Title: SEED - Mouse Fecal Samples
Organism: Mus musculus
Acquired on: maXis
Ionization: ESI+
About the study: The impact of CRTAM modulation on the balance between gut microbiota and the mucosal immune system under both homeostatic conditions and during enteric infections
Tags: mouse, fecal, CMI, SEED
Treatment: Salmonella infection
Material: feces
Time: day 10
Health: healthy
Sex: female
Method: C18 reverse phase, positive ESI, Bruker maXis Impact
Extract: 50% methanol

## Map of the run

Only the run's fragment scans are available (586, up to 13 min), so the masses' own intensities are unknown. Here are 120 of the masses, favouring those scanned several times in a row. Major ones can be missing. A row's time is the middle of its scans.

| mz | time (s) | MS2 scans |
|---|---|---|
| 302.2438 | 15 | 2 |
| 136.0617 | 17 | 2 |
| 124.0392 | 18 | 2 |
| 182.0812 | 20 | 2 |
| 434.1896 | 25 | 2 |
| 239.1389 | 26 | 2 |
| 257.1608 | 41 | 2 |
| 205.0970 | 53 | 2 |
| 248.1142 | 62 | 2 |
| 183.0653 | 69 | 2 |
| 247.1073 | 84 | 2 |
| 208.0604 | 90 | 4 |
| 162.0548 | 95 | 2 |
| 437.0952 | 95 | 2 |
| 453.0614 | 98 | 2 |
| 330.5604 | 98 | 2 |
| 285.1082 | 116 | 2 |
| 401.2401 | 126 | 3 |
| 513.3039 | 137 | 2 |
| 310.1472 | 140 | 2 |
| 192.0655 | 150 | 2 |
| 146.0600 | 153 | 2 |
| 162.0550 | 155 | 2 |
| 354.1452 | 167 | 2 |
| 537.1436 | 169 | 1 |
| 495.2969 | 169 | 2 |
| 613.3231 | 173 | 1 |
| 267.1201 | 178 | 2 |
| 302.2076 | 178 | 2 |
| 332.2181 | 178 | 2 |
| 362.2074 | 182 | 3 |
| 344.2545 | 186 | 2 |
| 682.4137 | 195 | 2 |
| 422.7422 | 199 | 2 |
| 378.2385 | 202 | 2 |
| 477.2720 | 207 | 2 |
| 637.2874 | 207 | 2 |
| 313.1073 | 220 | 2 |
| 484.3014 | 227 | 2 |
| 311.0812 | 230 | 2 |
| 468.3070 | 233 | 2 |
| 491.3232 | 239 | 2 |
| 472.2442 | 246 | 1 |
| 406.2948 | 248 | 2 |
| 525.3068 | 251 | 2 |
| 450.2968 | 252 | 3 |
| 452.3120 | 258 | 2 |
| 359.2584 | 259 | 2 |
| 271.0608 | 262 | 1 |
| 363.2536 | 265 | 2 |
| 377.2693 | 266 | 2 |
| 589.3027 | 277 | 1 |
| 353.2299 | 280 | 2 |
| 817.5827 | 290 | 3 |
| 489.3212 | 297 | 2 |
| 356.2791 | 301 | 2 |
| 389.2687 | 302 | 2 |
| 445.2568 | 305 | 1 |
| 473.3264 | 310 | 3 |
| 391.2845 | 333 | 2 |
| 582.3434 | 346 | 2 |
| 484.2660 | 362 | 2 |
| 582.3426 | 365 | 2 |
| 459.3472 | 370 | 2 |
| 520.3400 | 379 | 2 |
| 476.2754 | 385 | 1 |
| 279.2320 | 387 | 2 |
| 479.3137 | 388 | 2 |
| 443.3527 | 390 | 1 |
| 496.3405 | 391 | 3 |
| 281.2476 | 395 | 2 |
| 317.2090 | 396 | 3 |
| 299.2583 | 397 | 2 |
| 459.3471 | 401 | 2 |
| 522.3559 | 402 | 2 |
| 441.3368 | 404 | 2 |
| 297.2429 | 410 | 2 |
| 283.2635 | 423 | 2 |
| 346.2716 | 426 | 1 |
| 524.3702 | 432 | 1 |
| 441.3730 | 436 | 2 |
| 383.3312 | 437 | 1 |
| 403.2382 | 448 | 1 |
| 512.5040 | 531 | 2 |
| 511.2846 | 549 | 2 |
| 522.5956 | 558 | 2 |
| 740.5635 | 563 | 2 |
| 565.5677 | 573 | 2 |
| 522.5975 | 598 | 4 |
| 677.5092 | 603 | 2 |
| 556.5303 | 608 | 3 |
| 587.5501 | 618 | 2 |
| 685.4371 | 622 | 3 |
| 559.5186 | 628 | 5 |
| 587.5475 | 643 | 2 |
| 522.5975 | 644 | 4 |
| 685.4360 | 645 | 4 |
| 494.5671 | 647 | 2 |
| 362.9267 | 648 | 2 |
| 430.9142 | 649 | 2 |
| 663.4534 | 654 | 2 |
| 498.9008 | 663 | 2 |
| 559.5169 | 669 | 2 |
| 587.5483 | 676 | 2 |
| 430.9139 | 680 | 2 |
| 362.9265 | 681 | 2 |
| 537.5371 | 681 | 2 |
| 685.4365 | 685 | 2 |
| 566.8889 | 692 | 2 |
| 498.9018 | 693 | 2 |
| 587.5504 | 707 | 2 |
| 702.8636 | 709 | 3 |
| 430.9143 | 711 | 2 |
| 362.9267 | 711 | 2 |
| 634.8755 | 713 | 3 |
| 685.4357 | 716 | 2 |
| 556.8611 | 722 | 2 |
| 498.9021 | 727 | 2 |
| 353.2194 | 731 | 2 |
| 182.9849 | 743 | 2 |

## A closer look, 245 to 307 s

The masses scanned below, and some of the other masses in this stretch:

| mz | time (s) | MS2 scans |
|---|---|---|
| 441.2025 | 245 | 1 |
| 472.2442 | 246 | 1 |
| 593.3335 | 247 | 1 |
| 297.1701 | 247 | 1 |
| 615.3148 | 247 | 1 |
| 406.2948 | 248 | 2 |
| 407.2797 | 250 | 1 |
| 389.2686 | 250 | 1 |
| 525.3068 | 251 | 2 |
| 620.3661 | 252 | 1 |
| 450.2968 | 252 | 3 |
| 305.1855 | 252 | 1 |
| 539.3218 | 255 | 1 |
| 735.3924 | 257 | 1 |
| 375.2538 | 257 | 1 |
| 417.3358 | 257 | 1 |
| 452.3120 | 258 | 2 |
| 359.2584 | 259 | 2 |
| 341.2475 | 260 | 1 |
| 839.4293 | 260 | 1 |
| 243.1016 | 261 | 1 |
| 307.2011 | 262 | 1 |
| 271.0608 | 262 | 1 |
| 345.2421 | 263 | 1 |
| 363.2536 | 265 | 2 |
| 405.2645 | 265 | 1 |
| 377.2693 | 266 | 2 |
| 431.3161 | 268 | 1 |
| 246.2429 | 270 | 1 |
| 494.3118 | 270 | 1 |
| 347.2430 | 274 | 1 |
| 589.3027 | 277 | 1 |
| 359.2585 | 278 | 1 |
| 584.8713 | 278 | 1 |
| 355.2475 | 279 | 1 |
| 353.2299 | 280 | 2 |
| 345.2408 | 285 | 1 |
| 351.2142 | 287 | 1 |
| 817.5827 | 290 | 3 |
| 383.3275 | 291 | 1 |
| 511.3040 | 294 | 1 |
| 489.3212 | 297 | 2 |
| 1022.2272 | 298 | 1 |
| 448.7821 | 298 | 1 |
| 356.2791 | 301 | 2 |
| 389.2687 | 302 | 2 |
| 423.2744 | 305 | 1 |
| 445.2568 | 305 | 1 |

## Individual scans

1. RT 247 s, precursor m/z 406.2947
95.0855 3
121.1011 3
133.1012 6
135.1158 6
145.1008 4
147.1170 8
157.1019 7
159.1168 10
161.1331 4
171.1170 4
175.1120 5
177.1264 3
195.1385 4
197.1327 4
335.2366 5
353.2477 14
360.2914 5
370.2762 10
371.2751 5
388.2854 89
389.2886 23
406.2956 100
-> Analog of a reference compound (COC(=O)CCC(C)C1CCC2C3CC(=O)C4CC(O)CCC4(C)C3CCC12C); mass difference +0.9952, +N -CH. That gives C24H39NO4 ([M+H]+). Treat the relationship as a lead only.
Fragment ions: m/z 95.0855 C7H11+; m/z 121.1011 C9H13+; m/z 133.1012 C10H13+; m/z 135.1158 C10H15+; m/z 145.1008 C11H13+; m/z 147.1170 C11H15+; m/z 157.1019 C12H13+; m/z 159.1168 C12H15+; m/z 161.1331 C12H17+; m/z 171.1170 C13H15+; m/z 175.1120 C12H15O+; m/z 177.1264 C12H17O+; m/z 388.2854 C24H38NO3+ (loss of H2O); m/z 406.2956 precursor

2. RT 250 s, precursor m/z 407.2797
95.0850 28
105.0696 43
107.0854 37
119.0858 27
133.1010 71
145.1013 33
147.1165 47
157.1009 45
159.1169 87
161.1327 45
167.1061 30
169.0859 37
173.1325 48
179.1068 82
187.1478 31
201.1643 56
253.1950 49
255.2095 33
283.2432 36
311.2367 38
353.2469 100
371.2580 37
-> Likely formula C24H38O5 ([M+H]+, ion C24H39O5+).
Fragment ions: m/z 95.0850 C7H11+; m/z 105.0696 C8H9+; m/z 107.0854 C8H11+; m/z 119.0858 C9H11+; m/z 133.1010 C10H13+; m/z 145.1013 C11H13+; m/z 147.1165 C11H15+; m/z 157.1009 C12H13+; m/z 159.1169 C12H15+; m/z 161.1327 C12H17+; m/z 167.1061 C10H15O2+; m/z 169.0859 C9H13O3+; m/z 173.1325 C13H17+; m/z 179.1068 C11H15O2+; m/z 187.1478 C14H19+; m/z 201.1643 C15H21+; m/z 255.2095 C19H27+; m/z 311.2367 C22H31O+; m/z 353.2469 C24H33O2+ (loss of 3 H2O); m/z 371.2580 C24H35O3+ (loss of 2 H2O)

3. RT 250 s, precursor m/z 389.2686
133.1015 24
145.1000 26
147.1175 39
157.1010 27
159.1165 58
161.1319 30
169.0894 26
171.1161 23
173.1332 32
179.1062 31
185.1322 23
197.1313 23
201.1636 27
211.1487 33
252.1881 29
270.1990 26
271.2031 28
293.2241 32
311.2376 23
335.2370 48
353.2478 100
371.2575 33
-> Appears at about the same time as scan 2, and the two masses fit one molecule, C24H38O5, as [M+H]+ there and [M+H-H2O]+ here. The ion is then C24H37O4+.
Fragment ions: m/z 133.1015 C10H13+; m/z 147.1175 C11H15+; m/z 157.1010 C12H13+; m/z 159.1165 C12H15+; m/z 161.1319 C12H17+; m/z 171.1161 C13H15+; m/z 173.1332 C13H17+; m/z 179.1062 C11H15O2+; m/z 185.1322 C14H17+; m/z 201.1636 C15H21+; m/z 211.1487 C16H19+; m/z 252.1881 C19H24+•; m/z 311.2376 C22H31O+ (loss of C2H6O3); m/z 335.2370 C24H31O+ (loss of 3 H2O); m/z 353.2478 C24H33O2+ (loss of 2 H2O); m/z 371.2575 C24H35O3+ (loss of H2O)

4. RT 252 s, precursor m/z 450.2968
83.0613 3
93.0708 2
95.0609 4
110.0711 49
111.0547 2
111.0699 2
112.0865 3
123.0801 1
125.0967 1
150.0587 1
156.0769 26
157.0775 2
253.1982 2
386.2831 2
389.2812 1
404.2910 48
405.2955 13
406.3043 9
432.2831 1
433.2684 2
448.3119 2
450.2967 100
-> Likely formula C24H39N3O5 ([M+H]+, ion C24H40N3O5+).
Fragment ions: m/z 95.0609 C5H7N2+; m/z 110.0711 C5H8N3+; m/z 112.0865 C5H10N3+; m/z 156.0769 C6H10N3O2+; m/z 404.2910 C23H38N3O3+ (loss of CH2O2); m/z 406.3043 C23H40N3O3+ (loss of CO2); m/z 450.2967 precursor

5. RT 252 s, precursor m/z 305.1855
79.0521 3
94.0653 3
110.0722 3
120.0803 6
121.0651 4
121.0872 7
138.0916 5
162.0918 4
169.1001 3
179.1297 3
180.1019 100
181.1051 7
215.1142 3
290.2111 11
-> Formula candidates: C17H25N2O3+ 0.72. The first would be C17H24N2O3 as [M+H]+. Assuming C17H25N2O3+: assigned product ions: 180.1019 C10H14NO2+, 162.0918 C10H12NO+, 138.0916 C8H12NO+, 120.0803 C8H10N+.

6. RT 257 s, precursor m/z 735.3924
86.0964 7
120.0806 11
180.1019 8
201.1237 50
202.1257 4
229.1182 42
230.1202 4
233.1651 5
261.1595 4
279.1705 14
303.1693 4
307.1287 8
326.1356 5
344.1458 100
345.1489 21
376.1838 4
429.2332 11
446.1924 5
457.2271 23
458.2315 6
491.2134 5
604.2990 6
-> Likely formula C35H54N6O11 ([M+H]+, ion C35H55N6O11+).
Fragment ions: m/z 86.0964 C5H12N+; m/z 120.0806 C8H10N+; m/z 180.1019 C10H14NO2+; m/z 201.1237 C9H17N2O3+; m/z 229.1182 C10H17N2O4+; m/z 233.1651 C14H21N2O+; m/z 279.1705 C15H23N2O3+; m/z 303.1693 C17H23N2O3+; m/z 344.1458 C14H22N3O7+; m/z 446.1924 C22H28N3O7+; m/z 491.2134 C23H31N4O8+

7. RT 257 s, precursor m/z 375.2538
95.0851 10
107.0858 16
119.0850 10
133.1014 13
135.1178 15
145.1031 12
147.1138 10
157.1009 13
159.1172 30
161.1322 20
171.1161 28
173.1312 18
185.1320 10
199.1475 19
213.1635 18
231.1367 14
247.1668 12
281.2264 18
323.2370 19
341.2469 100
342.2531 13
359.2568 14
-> The ion is C23H35O4+.

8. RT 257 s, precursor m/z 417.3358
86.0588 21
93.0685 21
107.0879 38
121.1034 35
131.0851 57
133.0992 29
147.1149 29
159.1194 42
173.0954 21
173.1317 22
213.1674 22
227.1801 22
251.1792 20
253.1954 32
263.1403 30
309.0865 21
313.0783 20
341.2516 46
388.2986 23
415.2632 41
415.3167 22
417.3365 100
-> The ion is C27H45O3+.

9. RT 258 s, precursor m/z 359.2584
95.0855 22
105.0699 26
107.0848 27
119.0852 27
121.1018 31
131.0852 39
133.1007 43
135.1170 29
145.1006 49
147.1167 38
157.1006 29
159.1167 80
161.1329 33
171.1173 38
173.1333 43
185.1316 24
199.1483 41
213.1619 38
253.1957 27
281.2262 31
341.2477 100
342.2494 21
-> The ion is C23H35O3+. Class: Steroids and steroid derivatives.
Fragment ions: m/z 95.0855 C7H11+; m/z 105.0699 C8H9+; m/z 107.0848 C8H11+; m/z 119.0852 C9H11+; m/z 121.1018 C9H13+; m/z 131.0852 C10H11+; m/z 133.1007 C10H13+; m/z 135.1170 C10H15+; m/z 145.1006 C11H13+; m/z 147.1167 C11H15+; m/z 157.1006 C12H13+; m/z 159.1167 C12H15+; m/z 161.1329 C12H17+; m/z 171.1173 C13H15+; m/z 173.1333 C13H17+; m/z 185.1316 C14H17+; m/z 199.1483 C15H19+; m/z 253.1957 C19H25+; m/z 281.2262 C21H29+ (loss of C2H6O3); m/z 341.2477 C23H33O2+ (loss of H2O)

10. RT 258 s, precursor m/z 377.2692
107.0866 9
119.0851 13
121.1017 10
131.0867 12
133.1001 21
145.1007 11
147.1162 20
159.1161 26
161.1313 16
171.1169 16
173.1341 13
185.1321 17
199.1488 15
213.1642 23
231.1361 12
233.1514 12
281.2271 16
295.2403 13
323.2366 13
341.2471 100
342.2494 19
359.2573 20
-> The ion is C23H37O4+. Class: Steroids and steroid derivatives.
Fragment ions: m/z 119.0851 C9H11+; m/z 121.1017 C9H13+; m/z 145.1007 C11H13+; m/z 147.1162 C11H15+; m/z 159.1161 C12H15+; m/z 171.1169 C13H15+; m/z 185.1321 C14H17+; m/z 199.1488 C15H19+; m/z 213.1642 C16H21+; m/z 281.2271 C21H29+; m/z 323.2366 C23H31O+ (loss of 3 H2O); m/z 341.2471 C23H33O2+ (loss of 2 H2O); m/z 359.2573 C23H35O3+ (loss of H2O)

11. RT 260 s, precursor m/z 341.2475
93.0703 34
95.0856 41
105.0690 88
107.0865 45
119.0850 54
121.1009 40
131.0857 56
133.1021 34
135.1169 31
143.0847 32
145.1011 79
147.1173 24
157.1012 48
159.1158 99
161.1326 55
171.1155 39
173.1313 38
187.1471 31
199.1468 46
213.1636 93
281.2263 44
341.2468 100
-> Likely formula C23H36O4 ([M+H-2H2O]+, ion C23H33O2+).
Fragment ions: m/z 93.0703 C7H9+; m/z 95.0856 C7H11+; m/z 105.0690 C8H9+; m/z 119.0850 C9H11+; m/z 121.1009 C9H13+; m/z 131.0857 C10H11+; m/z 133.1021 C10H13+; m/z 135.1169 C10H15+; m/z 143.0847 C11H11+; m/z 145.1011 C11H13+; m/z 147.1173 C11H15+; m/z 157.1012 C12H13+; m/z 159.1158 C12H15+; m/z 161.1326 C12H17+; m/z 187.1471 C14H19+; m/z 213.1636 C16H21+; m/z 281.2263 C21H29+ (loss of C2H4O2); m/z 341.2468 precursor

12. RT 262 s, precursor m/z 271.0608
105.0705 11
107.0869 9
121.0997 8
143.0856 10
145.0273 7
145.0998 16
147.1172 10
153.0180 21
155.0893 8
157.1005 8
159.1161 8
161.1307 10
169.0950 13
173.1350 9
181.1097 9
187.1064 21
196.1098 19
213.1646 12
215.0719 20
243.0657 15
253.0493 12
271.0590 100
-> Tentative composition C15H11O5+.

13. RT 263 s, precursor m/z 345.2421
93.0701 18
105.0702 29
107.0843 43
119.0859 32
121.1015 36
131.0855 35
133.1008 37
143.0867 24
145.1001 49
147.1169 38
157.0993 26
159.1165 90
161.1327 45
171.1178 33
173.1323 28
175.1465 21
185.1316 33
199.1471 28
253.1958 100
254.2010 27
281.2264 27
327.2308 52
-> Level 3: related to the [M+H-H2O]+ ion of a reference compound, CC1(C(=O)O)CCCC2(C)C1CCC13CC(CCC21)C1(CO)OC31, with +C2H4 (+28.0313 Da). Ion formula C22H33O3+. The scaffold is a hypothesis.
Fragment ions: m/z 93.0701 C7H9+; m/z 105.0702 C8H9+; m/z 119.0859 C9H11+; m/z 121.1015 C9H13+; m/z 131.0855 C10H11+; m/z 133.1008 C10H13+; m/z 145.1001 C11H13+; m/z 147.1169 C11H15+; m/z 159.1165 C12H15+; m/z 161.1327 C12H17+; m/z 173.1323 C13H17+; m/z 185.1316 C14H17+; m/z 199.1471 C15H19+; m/z 253.1958 C19H25+ (loss of C3H8O3); m/z 281.2264 C21H29+ (loss of CH2O2 + H2O); m/z 327.2308 C22H31O2+ (loss of H2O)

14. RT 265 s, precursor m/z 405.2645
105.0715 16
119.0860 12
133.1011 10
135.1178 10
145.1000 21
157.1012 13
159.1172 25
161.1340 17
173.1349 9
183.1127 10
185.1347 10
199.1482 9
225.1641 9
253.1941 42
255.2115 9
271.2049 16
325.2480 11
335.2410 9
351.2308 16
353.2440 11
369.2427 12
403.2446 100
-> The ion is C24H37O5+.

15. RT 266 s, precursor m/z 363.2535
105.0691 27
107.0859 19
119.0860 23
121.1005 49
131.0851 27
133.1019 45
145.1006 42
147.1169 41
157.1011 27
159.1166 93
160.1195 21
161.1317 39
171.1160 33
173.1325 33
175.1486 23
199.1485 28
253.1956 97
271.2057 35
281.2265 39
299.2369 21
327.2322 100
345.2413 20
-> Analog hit: a known compound | CC(C=CC(=O)O)C1CCC2C3C(O)CC4CC(O)CCC4(C)C3CCC12C | [M+H]+ | delta -28.0313 | -C2H4. Likely C22H34O4, observed as [M+H]+. The link is tentative.
Fragment ions: m/z 105.0691 C8H9+; m/z 107.0859 C8H11+; m/z 119.0860 C9H11+; m/z 121.1005 C9H13+; m/z 131.0851 C10H11+; m/z 133.1019 C10H13+; m/z 145.1006 C11H13+; m/z 147.1169 C11H15+; m/z 157.1011 C12H13+; m/z 159.1166 C12H15+; m/z 161.1317 C12H17+; m/z 171.1160 C13H15+; m/z 173.1325 C13H17+; m/z 175.1486 C13H19+; m/z 199.1485 C15H19+; m/z 253.1956 C19H25+; m/z 327.2322 C22H31O2+ (loss of 2 H2O)

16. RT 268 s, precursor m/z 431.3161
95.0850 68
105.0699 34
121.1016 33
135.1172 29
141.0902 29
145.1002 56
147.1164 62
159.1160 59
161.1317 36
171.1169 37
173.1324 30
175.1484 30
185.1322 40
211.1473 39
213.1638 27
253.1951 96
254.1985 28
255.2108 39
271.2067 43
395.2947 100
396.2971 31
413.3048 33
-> The ion is C27H43O4+.
Fragment ions: m/z 95.0850 C7H11+; m/z 105.0699 C8H9+; m/z 121.1016 C9H13+; m/z 135.1172 C10H15+; m/z 141.0902 C8H13O2+; m/z 145.1002 C11H13+; m/z 147.1164 C11H15+; m/z 159.1160 C12H15+; m/z 161.1317 C12H17+; m/z 171.1169 C13H15+; m/z 173.1324 C13H17+; m/z 175.1484 C13H19+; m/z 185.1322 C14H17+; m/z 211.1473 C16H19+; m/z 213.1638 C16H21+; m/z 253.1951 C19H25+; m/z 255.2108 C19H27+; m/z 271.2067 C19H27O+; m/z 395.2947 C27H39O2+ (loss of 2 H2O); m/z 413.3048 C27H41O3+ (loss of H2O)

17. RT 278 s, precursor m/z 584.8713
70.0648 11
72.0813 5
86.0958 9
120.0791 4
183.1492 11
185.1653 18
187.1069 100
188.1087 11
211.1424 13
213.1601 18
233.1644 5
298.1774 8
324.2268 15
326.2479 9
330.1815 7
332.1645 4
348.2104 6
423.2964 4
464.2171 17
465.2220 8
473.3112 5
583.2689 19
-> Small ions: 86.0958 C5H12N+, 70.0648 C4H8N+.

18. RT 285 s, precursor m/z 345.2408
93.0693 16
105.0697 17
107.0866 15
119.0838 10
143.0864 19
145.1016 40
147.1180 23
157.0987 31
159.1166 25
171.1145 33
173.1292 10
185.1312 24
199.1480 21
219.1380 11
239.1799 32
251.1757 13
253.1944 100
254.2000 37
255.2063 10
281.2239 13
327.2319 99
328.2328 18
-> The ion is C22H33O3+.
Fragment ions: m/z 93.0693 C7H9+; m/z 105.0697 C8H9+; m/z 145.1016 C11H13+; m/z 159.1166 C12H15+; m/z 199.1480 C15H19+; m/z 219.1380 C14H19O2+; m/z 239.1799 C18H23+; m/z 253.1944 C19H25+ (loss of C3H8O3); m/z 327.2319 C22H31O2+ (loss of H2O)
Ranked candidates: Dinorhyocholic acid, CC(C(=O)O)C1CCC2C3C(O)C(O)C4CC(O)CCC4(C)C3CCC12C as [M+H-2H2O]+ 0.17; CC1C(=O)OC2CC3C4CCC5CC6OC6CC5(C)C4CCC3(C)C21 as [M+H]+ 0.09; CC1C(=O)OC2CC3C4CCC5CC(O)C(O)CC5(C)C4CCC3(C)C21 as [M+H-H2O]+ 0.07; CC(C(=O)O)C1CCC2C3CC(=O)C45CC4CCC5(C)C3CCC12C as [M+H]+ 0.04; CC1C(=O)OC2CC3C4CCC5CC(=O)CCC5(C)C4CCC3(C)C21 as [M+H]+ 0.04; not listed 0.59

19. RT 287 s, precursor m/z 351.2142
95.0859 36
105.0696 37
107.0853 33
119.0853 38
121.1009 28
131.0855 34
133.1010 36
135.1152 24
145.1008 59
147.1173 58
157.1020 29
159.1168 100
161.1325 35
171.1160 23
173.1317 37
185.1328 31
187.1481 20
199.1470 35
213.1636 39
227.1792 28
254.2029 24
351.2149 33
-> Small ions: 173.1317 C13H17+, 171.1160 C13H15+, 161.1325 C12H17+, 159.1168 C12H15+, 147.1173 C11H15+, 145.1008 C11H13+, 133.1010 C10H13+, 131.0855 C10H11+, 121.1009 C9H13+, 119.0853 C9H11+, 107.0853 C8H11+, 105.0696 C8H9+, 95.0859 C7H11+.

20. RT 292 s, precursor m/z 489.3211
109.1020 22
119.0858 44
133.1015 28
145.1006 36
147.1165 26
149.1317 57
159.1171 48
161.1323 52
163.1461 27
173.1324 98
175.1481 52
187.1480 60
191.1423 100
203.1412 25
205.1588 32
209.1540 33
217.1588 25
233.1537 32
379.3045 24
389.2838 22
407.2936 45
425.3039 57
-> The ion is C29H45O6+.
Fragment ions: m/z 109.1020 C8H13+; m/z 119.0858 C9H11+; m/z 133.1015 C10H13+; m/z 145.1006 C11H13+; m/z 147.1165 C11H15+; m/z 149.1317 C11H17+; m/z 159.1171 C12H15+; m/z 161.1323 C12H17+; m/z 173.1324 C13H17+; m/z 175.1481 C13H19+; m/z 187.1480 C14H19+; m/z 191.1423 C13H19O+; m/z 205.1588 C14H21O+; m/z 209.1540 C13H21O2+; m/z 217.1588 C15H21O+; m/z 233.1537 C15H21O2+; m/z 389.2838 C28H37O+; m/z 407.2936 C28H39O2+; m/z 425.3039 C28H41O3+ (loss of CH2O2 + H2O)

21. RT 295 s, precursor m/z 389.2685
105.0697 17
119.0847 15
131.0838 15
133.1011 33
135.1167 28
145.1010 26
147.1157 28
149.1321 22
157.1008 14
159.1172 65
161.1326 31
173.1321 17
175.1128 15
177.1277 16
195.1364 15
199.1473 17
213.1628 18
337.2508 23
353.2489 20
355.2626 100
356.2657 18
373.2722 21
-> The ion is C24H37O4+. Class: Steroids and steroid derivatives.
Fragment ions: m/z 105.0697 C8H9+; m/z 119.0847 C9H11+; m/z 133.1011 C10H13+; m/z 135.1167 C10H15+; m/z 145.1010 C11H13+; m/z 147.1157 C11H15+; m/z 149.1321 C11H17+; m/z 157.1008 C12H13+; m/z 159.1172 C12H15+; m/z 161.1326 C12H17+; m/z 173.1321 C13H17+; m/z 177.1277 C12H17O+; m/z 199.1473 C15H19+; m/z 213.1628 C16H21+

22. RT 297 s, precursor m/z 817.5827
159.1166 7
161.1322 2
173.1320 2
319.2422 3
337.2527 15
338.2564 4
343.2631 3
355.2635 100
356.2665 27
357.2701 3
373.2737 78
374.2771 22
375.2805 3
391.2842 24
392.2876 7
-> The ion is C48H81O10+. Class: Steroids and steroid derivatives.
Fragment ions: m/z 159.1166 C12H15+; m/z 337.2527 C24H33O+; m/z 355.2635 C24H35O2+; m/z 373.2737 C24H37O3+; m/z 391.2842 C24H39O4+

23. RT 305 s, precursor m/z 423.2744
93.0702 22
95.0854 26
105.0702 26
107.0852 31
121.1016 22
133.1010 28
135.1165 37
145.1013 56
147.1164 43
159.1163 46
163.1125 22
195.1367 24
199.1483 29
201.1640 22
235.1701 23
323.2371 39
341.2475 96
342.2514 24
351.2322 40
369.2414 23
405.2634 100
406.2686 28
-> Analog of 12-Ketolithocholic acid (CC(CCC(=O)O)C1CCC2C3CCC4CC(O)CCC4(C)C3CC(=O)C12C); mass difference +31.9898, +O2. So [M+H]+ of C24H38O6. The link is tentative.
Fragment ions: m/z 93.0702 C7H9+; m/z 95.0854 C7H11+; m/z 105.0702 C8H9+; m/z 107.0852 C8H11+; m/z 121.1016 C9H13+; m/z 133.1010 C10H13+; m/z 135.1165 C10H15+; m/z 145.1013 C11H13+; m/z 147.1164 C11H15+; m/z 159.1163 C12H15+; m/z 199.1483 C15H19+; m/z 201.1640 C15H21+; m/z 341.2475 C23H33O2+; m/z 351.2322 C24H31O2+; m/z 369.2414 C24H33O3+ (loss of 3 H2O); m/z 405.2634 C24H37O5+ (loss of H2O)

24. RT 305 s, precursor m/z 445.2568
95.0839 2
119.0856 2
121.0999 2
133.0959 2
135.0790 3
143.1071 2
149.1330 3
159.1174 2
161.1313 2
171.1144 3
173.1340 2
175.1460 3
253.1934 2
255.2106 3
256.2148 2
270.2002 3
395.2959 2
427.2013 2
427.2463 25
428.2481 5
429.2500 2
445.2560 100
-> Comes out with scan 23, and together they fit one molecule, C24H38O6, as [M+H]+ there and [M+Na]+ here. That would make the ion C24H38NaO6+.
Fragment ions: m/z 119.0856 C9H11+; m/z 143.1071 C8H15O2+; m/z 149.1330 C11H17+; m/z 159.1174 C12H15+; m/z 255.2106 C19H27+; m/z 427.2463 C24H36NaO5+ (loss of H2O); m/z 445.2560 precursor

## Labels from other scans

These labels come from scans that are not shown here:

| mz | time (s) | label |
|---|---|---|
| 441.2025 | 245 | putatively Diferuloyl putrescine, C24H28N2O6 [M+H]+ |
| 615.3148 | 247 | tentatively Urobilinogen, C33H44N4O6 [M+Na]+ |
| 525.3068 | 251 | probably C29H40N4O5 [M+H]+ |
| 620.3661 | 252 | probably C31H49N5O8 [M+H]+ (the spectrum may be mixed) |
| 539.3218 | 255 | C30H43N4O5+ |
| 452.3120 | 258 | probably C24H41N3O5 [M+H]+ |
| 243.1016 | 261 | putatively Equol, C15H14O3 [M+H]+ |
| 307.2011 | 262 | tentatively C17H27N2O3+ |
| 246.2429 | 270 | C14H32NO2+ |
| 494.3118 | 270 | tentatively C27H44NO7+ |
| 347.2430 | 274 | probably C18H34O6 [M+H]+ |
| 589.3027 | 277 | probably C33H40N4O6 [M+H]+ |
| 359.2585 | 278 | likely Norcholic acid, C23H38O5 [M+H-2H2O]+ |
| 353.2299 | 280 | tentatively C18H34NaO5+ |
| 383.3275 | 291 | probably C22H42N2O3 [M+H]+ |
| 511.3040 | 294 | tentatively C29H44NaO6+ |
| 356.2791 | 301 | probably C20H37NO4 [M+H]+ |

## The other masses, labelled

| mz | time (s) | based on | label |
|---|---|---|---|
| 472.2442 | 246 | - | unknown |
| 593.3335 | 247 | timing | probably [M+H]+ of the molecule that gives 615.3148 (tentatively Urobilinogen) |
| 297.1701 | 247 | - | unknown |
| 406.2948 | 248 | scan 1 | probably C24H39NO4 [M+H]+ |
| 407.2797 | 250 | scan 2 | probably C24H38O5 [M+H]+ |
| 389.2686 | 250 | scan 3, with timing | probably [M+H-H2O]+ of the molecule that gives 407.2797 (C24H38O5) |
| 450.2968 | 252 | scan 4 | probably C24H39N3O5 [M+H]+ |
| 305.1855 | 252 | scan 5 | unknown |
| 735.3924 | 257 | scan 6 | probably C35H54N6O11 [M+H]+ |
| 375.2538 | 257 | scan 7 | probably C23H35O4+ |
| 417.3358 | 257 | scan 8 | probably C27H45O3+ |
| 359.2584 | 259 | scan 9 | C23H35O3+ |
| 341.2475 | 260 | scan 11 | probably C23H36O4 [M+H-2H2O]+ |
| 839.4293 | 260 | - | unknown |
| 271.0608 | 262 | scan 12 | tentatively C15H11O5+ |
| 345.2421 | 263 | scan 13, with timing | probably [M+H-H2O]+ of the molecule that gives 363.2536 (C22H34O4) |
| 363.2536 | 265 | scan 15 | probably C22H34O4 [M+H]+ |
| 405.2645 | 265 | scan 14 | probably C24H37O5+ |
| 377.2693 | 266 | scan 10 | C23H37O4+ |
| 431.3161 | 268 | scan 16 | C27H43O4+ |
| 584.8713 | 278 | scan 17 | unknown |
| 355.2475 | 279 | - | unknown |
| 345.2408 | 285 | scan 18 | C22H33O3+ |
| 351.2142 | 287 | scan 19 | unknown |
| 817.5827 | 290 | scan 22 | C48H81O10+ |
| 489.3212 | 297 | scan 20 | C29H45O6+ |
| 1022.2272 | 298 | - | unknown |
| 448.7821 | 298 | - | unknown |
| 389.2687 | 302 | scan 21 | C24H37O4+ |
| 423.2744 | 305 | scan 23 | probably C24H38O6 [M+H]+ |
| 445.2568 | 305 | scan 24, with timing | probably [M+Na]+ of the molecule that gives 423.2744 (C24H38O6) |

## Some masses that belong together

- At 247 s, 2 masses probably come from one molecule, tentatively Urobilinogen (C33H44N4O6): 615.3148 [M+Na]+ and 593.3335 [M+H]+.
- At 250 s, 2 masses probably come from one molecule, C24H38O5: 407.2797 [M+H]+ and 389.2686 [M+H-H2O]+.
- At 265 s, 2 masses probably come from one molecule, C22H34O4: 363.2536 [M+H]+ and 345.2421 [M+H-H2O]+.
- At 305 s, 2 masses probably come from one molecule, C24H38O6: 423.2744 [M+H]+ and 445.2568 [M+Na]+.